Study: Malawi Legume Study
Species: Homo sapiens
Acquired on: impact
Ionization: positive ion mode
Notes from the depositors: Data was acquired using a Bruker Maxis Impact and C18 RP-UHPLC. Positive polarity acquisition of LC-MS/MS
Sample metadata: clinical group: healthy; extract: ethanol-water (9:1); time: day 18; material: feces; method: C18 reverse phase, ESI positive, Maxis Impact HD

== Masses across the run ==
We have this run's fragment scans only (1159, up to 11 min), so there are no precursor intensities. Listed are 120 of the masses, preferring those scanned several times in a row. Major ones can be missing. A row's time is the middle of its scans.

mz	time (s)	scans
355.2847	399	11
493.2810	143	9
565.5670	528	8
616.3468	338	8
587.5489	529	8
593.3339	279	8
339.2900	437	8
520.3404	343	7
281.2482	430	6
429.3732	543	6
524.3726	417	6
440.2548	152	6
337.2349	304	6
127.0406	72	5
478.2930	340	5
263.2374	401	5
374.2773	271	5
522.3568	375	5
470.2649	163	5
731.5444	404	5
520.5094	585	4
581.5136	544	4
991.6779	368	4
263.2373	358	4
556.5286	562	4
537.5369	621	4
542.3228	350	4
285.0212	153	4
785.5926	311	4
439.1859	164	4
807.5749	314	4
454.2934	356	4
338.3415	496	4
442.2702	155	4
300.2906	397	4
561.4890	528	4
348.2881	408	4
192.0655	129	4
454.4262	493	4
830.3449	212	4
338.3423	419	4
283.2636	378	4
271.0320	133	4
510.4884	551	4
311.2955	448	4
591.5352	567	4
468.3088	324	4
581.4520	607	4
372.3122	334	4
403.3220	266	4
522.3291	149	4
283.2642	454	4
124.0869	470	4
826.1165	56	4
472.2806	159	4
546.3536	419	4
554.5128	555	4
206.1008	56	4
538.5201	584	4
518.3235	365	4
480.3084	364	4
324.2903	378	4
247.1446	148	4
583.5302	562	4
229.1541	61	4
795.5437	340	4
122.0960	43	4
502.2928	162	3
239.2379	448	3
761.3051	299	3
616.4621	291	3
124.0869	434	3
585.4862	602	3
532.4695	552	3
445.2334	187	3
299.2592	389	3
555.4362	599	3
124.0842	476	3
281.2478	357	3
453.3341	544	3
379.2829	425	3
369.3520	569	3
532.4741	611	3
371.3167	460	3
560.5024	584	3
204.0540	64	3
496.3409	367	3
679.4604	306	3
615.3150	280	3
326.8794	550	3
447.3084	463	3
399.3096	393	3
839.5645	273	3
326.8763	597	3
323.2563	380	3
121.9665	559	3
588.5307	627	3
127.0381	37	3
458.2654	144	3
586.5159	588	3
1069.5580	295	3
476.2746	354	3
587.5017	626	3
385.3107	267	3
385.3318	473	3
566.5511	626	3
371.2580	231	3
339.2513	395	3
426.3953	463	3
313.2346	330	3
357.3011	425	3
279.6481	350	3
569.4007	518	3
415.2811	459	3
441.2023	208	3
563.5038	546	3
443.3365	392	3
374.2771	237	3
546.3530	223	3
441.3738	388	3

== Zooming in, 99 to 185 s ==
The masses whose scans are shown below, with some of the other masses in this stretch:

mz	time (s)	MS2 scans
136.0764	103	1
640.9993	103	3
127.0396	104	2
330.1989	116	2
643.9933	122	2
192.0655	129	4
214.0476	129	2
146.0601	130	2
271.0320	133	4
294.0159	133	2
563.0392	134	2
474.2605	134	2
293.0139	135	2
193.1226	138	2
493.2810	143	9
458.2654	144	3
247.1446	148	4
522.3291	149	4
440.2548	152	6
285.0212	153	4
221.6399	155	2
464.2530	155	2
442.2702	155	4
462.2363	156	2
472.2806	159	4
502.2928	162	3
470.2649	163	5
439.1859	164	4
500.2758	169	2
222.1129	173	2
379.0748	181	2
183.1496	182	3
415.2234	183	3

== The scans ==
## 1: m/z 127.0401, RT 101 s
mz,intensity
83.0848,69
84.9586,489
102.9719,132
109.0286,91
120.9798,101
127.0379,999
Reads as inorganic or metal-containing ion. (p = 0.80)

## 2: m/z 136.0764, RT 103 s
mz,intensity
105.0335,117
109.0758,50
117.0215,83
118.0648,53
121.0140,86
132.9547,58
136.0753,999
Tentative composition C8H10NO+. This scan alone may not settle the call.

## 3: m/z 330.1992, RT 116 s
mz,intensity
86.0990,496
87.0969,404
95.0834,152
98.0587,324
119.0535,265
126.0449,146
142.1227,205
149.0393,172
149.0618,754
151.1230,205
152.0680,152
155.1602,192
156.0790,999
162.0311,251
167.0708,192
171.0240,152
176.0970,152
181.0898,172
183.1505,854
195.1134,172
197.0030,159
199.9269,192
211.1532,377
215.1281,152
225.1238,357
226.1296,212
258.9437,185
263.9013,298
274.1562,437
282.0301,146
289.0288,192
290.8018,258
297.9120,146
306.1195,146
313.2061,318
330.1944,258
Low-mass fragments fit 151.1230 C9H15N2+, 142.1227 C8H16NO+. No confident formula. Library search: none.

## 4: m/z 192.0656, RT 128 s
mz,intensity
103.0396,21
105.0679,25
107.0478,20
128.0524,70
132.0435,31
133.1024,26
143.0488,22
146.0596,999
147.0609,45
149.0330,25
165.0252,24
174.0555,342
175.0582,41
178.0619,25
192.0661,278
Likely formula C10H9NO3 ([M+H]+, ion C10H10NO3+). This scan alone may not settle the call. (p = 0.93).
Ranked candidates for C10H9NO3 [M+H]+: (2-oxo-2,3-dihydro-1H-indol-3-yl)acetic acid, O=C(O)CC1C(O)=Nc2ccccc21: 0.35; not listed: 0.65
Peak formulas, by exact mass: 192.0661 precursor; 174.0555 C10H8NO2+ (H2O lost); 146.0596 C9H8NO+ (CH2O2 lost)

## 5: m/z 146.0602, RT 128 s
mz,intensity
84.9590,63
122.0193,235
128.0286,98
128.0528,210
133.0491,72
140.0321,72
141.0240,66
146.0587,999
Tentative composition C9H8NO+. May be an in-source fragment.

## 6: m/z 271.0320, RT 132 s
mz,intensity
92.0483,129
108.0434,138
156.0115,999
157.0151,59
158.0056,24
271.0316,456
Neutral formula C9H10N4O2S2 ([M+H]+); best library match sulfamethizole, SMILES Cc1nnc(NS(=O)(=O)c2ccc(N)cc2)s1. Stereochemistry is not determined. Class: Benzene and substituted derivatives.
Peak formulas, by exact mass: 271.0316 precursor; 156.0115 C6H6NO2S+ (piece *S(=O)(=O)c1ccc(N)cc1)

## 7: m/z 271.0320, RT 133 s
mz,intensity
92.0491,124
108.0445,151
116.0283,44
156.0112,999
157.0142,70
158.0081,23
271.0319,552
Level 2: sulfamethizole | C9H10N4O2S2 | [M+H]+ | Cc1nnc(NS(=O)(=O)c2ccc(N)cc2)s1. Compound class: Benzenoids / Benzene and substituted derivatives.
Peak formulas, by exact mass: 271.0319 precursor; 156.0112 C6H6NO2S+ (piece *S(=O)(=O)c1ccc(N)cc1); 116.0283 C3H6N3S+; 108.0445 C6H6NO+; 92.0491 C6H6N+ (piece *c1ccc(N)cc1)

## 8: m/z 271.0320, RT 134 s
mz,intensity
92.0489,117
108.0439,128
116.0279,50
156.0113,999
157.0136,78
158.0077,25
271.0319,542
Neutral formula C9H10N4O2S2 ([M+H]+); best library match sulfamethizole, SMILES s1c(C)nnc1NS(=O)(=O)c1ccc(N)cc1.
Peak formulas, by exact mass: 271.0319 precursor; 156.0113 C6H6NO2S+ (piece *S(=O)(=O)c1ccc(N)cc1); 116.0279 C3H6N3S+; 108.0439 C6H6NO+; 92.0489 C6H6N+ (piece *c1ccc(N)cc1)

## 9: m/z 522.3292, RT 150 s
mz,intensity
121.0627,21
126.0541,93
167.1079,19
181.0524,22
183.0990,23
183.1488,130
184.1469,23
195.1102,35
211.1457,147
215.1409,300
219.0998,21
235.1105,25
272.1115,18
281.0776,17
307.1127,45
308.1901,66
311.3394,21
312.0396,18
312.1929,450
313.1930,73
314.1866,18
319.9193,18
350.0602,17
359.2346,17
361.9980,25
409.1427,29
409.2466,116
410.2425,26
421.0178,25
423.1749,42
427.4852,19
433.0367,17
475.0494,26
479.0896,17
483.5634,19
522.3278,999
Likely formula C26H43N5O6 ([M+H]+, ion C26H44N5O6+). (p = 0.95). Class: Polypeptides.
Ranked candidates for C26H43N5O6 [M+H]+: CCC(C)C(N)C(=O)N1CCCC1C(=O)N1CCCC1C(=O)N1CCCC1C(=O)NC(C(=O)O)C(C)C (in silico): 0.08; CC(C)CC(N)C(=O)N1CCCC1C(=O)N1CCCC1C(=O)N1CCCC1C(=O)NC(C(=O)O)C(C)C (in silico): 0.08; not listed: 0.84
Peak formulas, by exact mass: 522.3278 precursor; 410.2425 C24H32N3O3+; 312.1929 C17H28O5+•; 215.1409 C13H17N3+•; 183.1488 C10H19N2O+; 126.0541 C6H8NO2+

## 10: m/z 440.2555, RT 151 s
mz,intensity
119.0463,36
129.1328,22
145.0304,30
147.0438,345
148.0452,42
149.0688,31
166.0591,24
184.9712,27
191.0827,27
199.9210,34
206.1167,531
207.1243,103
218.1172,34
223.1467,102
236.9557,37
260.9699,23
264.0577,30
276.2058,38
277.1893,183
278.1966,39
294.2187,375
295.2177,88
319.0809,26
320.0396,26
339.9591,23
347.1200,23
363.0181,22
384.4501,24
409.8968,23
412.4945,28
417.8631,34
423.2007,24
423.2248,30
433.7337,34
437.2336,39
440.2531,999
Likely formula C25H33N3O4 ([M+H]+, ion C25H34N3O4+). (p = 0.96). Class: Cinnamic acids and derivatives.
Ranked candidates for C25H33N3O4 [M+H]+: NCCCCN(CCCNC(=O)CCc1ccc(O)cc1)C(=O)C=Cc1ccc(O)cc1 (in silico): 0.13; O=C(C=Cc1ccc(O)cc1)NCCCCNCCCNC(=O)CCc1ccc(O)cc1 (in silico): 0.09; not listed: 0.78
Peak formulas, by exact mass: 440.2531 precursor; 295.2177 C20H27N2+; 294.2187 C18H30O3+•; 276.2058 C16H26N3O+; 218.1172 C13H16NO2+; 207.1243 C12H17NO2+•; 206.1167 C12H16NO2+; 147.0438 C9H7O2+

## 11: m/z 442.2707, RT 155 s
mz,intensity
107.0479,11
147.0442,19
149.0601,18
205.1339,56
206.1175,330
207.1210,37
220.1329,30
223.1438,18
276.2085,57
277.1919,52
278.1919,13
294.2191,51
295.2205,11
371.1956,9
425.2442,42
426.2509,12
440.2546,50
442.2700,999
Likely formula C25H35N3O4 ([M+H]+, ion C25H36N3O4+). (p = 0.88). Class: Phenols.
Ranked candidates for C25H35N3O4 [M+H]+: NCCCCN(CCCNC(=O)CCc1ccc(O)cc1)C(=O)CCc1ccc(O)cc1 (in silico): 0.11; O=C(CCc1ccc(O)cc1)NCCCCNCCCNC(=O)CCc1ccc(O)cc1 (in silico): 0.05; not listed: 0.84
Peak formulas, by exact mass: 442.2700 precursor; 425.2442 C25H33N2O4+ (NH3 lost); 294.2191 C18H30O3+•; 277.1919 C16H25N2O2+; 276.2085 C18H28O2+•; 223.1438 C12H19N2O2+; 220.1329 C13H18NO2+; 206.1175 C12H16NO2+; 205.1339 C12H17N2O+; 149.0601 C9H9O2+; 147.0442 C9H7O2+

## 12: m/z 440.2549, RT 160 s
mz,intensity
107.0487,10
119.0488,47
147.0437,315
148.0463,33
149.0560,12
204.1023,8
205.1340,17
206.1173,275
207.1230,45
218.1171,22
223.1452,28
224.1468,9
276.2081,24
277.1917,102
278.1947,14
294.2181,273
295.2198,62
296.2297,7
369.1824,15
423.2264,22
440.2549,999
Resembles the [M+H]+ spectrum of Dicoumaroyl Spermidine (O=C(C=Cc1ccc(O)cc1)NCCCCNCCCNC(=O)C=Cc1ccc(O)cc1, m/z 438.2387); the precursor differs by +H2. (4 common, 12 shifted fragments) So [M+H]+ of C25H33N3O4. Reads as two more hydrogens (a reduced form). Treat the relationship as a lead only.
Peak formulas, by exact mass: 440.2549 precursor; 423.2264 C25H31N2O4+ (NH3 lost); 294.2181 C16H28N3O2+; 277.1917 C16H25N2O2+; 206.1173 C12H16NO2+; 205.1340 C12H17N2O+; 204.1023 C12H14NO2+; 149.0560 C4H9N2O4+; 147.0437 C9H7O2+; 119.0488 C8H7O+

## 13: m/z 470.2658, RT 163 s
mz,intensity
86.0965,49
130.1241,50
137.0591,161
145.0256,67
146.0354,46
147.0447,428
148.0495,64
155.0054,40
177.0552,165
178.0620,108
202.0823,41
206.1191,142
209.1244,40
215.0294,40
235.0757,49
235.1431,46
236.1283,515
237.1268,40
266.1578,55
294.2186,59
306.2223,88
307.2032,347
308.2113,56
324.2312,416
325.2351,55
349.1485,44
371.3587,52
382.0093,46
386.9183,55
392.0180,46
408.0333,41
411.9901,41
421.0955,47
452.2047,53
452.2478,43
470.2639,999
Likely formula C26H35N3O5 ([M+H]+, ion C26H36N3O5+). (p = 0.91).
Peak formulas, by exact mass: 470.2639 precursor; 324.2312 C22H30NO+; 308.2113 C20H26N3+; 307.2032 C20H25N3+•; 306.2223 C22H28N+; 237.1268 C17H17O+; 236.1283 C13H18NO3+; 235.1431 C13H19N2O2+; 235.0757 C16H11O2+; 202.0823 C7H12N3O4+; 178.0620 C10H10O3+•; 177.0552 C10H9O3+; 147.0447 C9H7O2+; 146.0354 C7H4N3O+; 137.0591 C8H9O2+; 86.0965 C5H12N+

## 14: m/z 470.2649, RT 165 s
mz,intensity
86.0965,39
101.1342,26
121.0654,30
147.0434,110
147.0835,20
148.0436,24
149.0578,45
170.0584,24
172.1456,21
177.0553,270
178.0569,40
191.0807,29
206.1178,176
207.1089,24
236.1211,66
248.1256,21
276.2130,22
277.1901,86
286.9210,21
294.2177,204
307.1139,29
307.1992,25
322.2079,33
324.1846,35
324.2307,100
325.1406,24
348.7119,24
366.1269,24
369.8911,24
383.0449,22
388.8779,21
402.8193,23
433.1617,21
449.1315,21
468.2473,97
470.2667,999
Likely formula C26H35N3O5 ([M+H]+, ion C26H36N3O5+). (p = 0.92).
Ranked candidates for C26H35N3O5 [M+H]+: COc1cc(C=CC(=O)NCCCCNCCCNC(=O)CCc2ccc(O)cc2)ccc1O (in silico): 0.11; COc1cc(C=CC(=O)NCCCNCCCCNC(=O)CCc2ccc(O)cc2)ccc1O (in silico): 0.07; COc1cc(C=CC(=O)NCCCCNCCCNC(=O)CCc2cccc(O)c2)ccc1O (in silico): 0.03; not listed: 0.79
Peak formulas, by exact mass: 470.2667 precursor; 324.2307 C19H32O4+•; 294.2177 C16H28N3O2+; 277.1901 C16H25N2O2+; 206.1178 C12H16NO2+; 191.0807 C10H11N2O2+; 177.0553 C10H9O3+; 149.0578 C7H7N3O+•; 147.0434 C9H7O2+; 121.0654 C8H9O+; 86.0965 C5H12N+

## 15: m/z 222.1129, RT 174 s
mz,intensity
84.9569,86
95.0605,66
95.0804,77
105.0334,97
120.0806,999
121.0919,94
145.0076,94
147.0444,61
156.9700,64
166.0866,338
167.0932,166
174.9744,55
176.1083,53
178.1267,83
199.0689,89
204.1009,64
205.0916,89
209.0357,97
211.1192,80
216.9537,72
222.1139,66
Likely formula C12H15NO3 ([M+H]+, ion C12H16NO3+). (p = 0.95).
Ranked candidates for C12H15NO3 [M+H]+: 3-phenyl-2-(propanoylamino)propanoic acid, CCC(=O)NC(Cc1ccccc1)C(=O)O: 0.10; not listed: 0.90
Peak formulas, by exact mass: 222.1139 precursor; 204.1009 C12H14NO2+ (H2O lost); 167.0932 C9H13NO2+•; 166.0866 C9H12NO2+ (C3H4O lost); 147.0444 C9H7O2+ (C3H9NO lost); 120.0806 C8H10N+; 105.0334 C7H5O+

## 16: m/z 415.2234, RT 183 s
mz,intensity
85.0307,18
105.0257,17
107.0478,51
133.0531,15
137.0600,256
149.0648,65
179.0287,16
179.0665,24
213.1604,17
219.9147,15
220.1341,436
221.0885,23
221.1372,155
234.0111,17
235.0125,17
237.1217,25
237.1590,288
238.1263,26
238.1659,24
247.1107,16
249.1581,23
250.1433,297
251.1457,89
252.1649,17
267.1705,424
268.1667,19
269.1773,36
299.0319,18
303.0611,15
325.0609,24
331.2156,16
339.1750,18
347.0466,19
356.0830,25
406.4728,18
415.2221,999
Likely formula C23H30N2O5 ([M+H]+, ion C23H31N2O5+). (p = 0.96). Class: Phenols.
Ranked candidates for C23H30N2O5 [M+H]+: COc1cc(CCC(=O)NCCCCNC(=O)CCc2ccc(O)cc2)ccc1O (in silico): 0.20; not listed: 0.80
Peak formulas, by exact mass: 415.2221 precursor; 267.1705 C14H23N2O3+; 250.1433 C14H20NO3+; 237.1590 C13H21N2O2+; 220.1341 C13H18NO2+; 179.0665 C5H11N2O5+; 137.0600 C8H9O2+

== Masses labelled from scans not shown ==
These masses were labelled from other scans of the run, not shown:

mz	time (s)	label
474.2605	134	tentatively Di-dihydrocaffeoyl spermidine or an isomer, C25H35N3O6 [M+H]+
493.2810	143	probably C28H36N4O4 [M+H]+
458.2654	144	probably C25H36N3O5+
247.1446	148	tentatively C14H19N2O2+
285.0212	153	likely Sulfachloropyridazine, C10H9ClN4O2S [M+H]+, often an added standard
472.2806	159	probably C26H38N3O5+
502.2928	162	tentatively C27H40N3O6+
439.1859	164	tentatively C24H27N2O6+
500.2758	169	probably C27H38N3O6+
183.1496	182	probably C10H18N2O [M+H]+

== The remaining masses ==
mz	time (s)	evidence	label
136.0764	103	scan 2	tentatively C8H10NO+
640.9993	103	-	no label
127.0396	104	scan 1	probably an inorganic or metal-containing ion
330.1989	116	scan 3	no label
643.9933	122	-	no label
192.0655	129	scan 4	probably C10H9NO3 [M+H]+
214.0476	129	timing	probably [M+Na]+ of the molecule that gives 192.0655 (C10H9NO3)
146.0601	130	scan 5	tentatively C9H8NO+
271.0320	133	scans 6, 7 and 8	putatively sulfamethizole, C9H10N4O2S2 [M+H]+, often an added standard
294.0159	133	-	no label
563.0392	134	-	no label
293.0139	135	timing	probably [M+Na]+ of the molecule that gives 271.0320 (putatively sulfamethizole), often an added standard
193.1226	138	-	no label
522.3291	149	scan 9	probably C26H43N5O6 [M+H]+
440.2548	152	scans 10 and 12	probably C25H33N3O4 [M+H]+
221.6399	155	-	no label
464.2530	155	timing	probably [M+Na]+ of the molecule that gives 442.2702 (C25H35N3O4)
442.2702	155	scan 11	probably C25H35N3O4 [M+H]+
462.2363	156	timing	probably [M+Na]+ of the molecule that gives 440.2548 (C25H33N3O4)
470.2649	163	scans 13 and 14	probably C26H35N3O5 [M+H]+
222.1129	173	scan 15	probably C12H15NO3 [M+H]+
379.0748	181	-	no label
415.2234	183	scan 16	probably C23H30N2O5 [M+H]+

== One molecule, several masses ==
- At 129 s, 2 masses probably come from one molecule, C10H9NO3: 192.0655 [M+H]+ and 214.0476 [M+Na]+.
- At 133 s, 2 masses probably come from one molecule, putatively sulfamethizole (C9H10N4O2S2), often an added standard: 271.0320 [M+H]+ and 293.0139 [M+Na]+.
- At 152 s, 2 masses probably come from one molecule, C25H33N3O4: 440.2548 [M+H]+ and 462.2363 [M+Na]+.
- At 155 s, 2 masses probably come from one molecule, C25H35N3O4: 442.2702 [M+H]+ and 464.2530 [M+Na]+.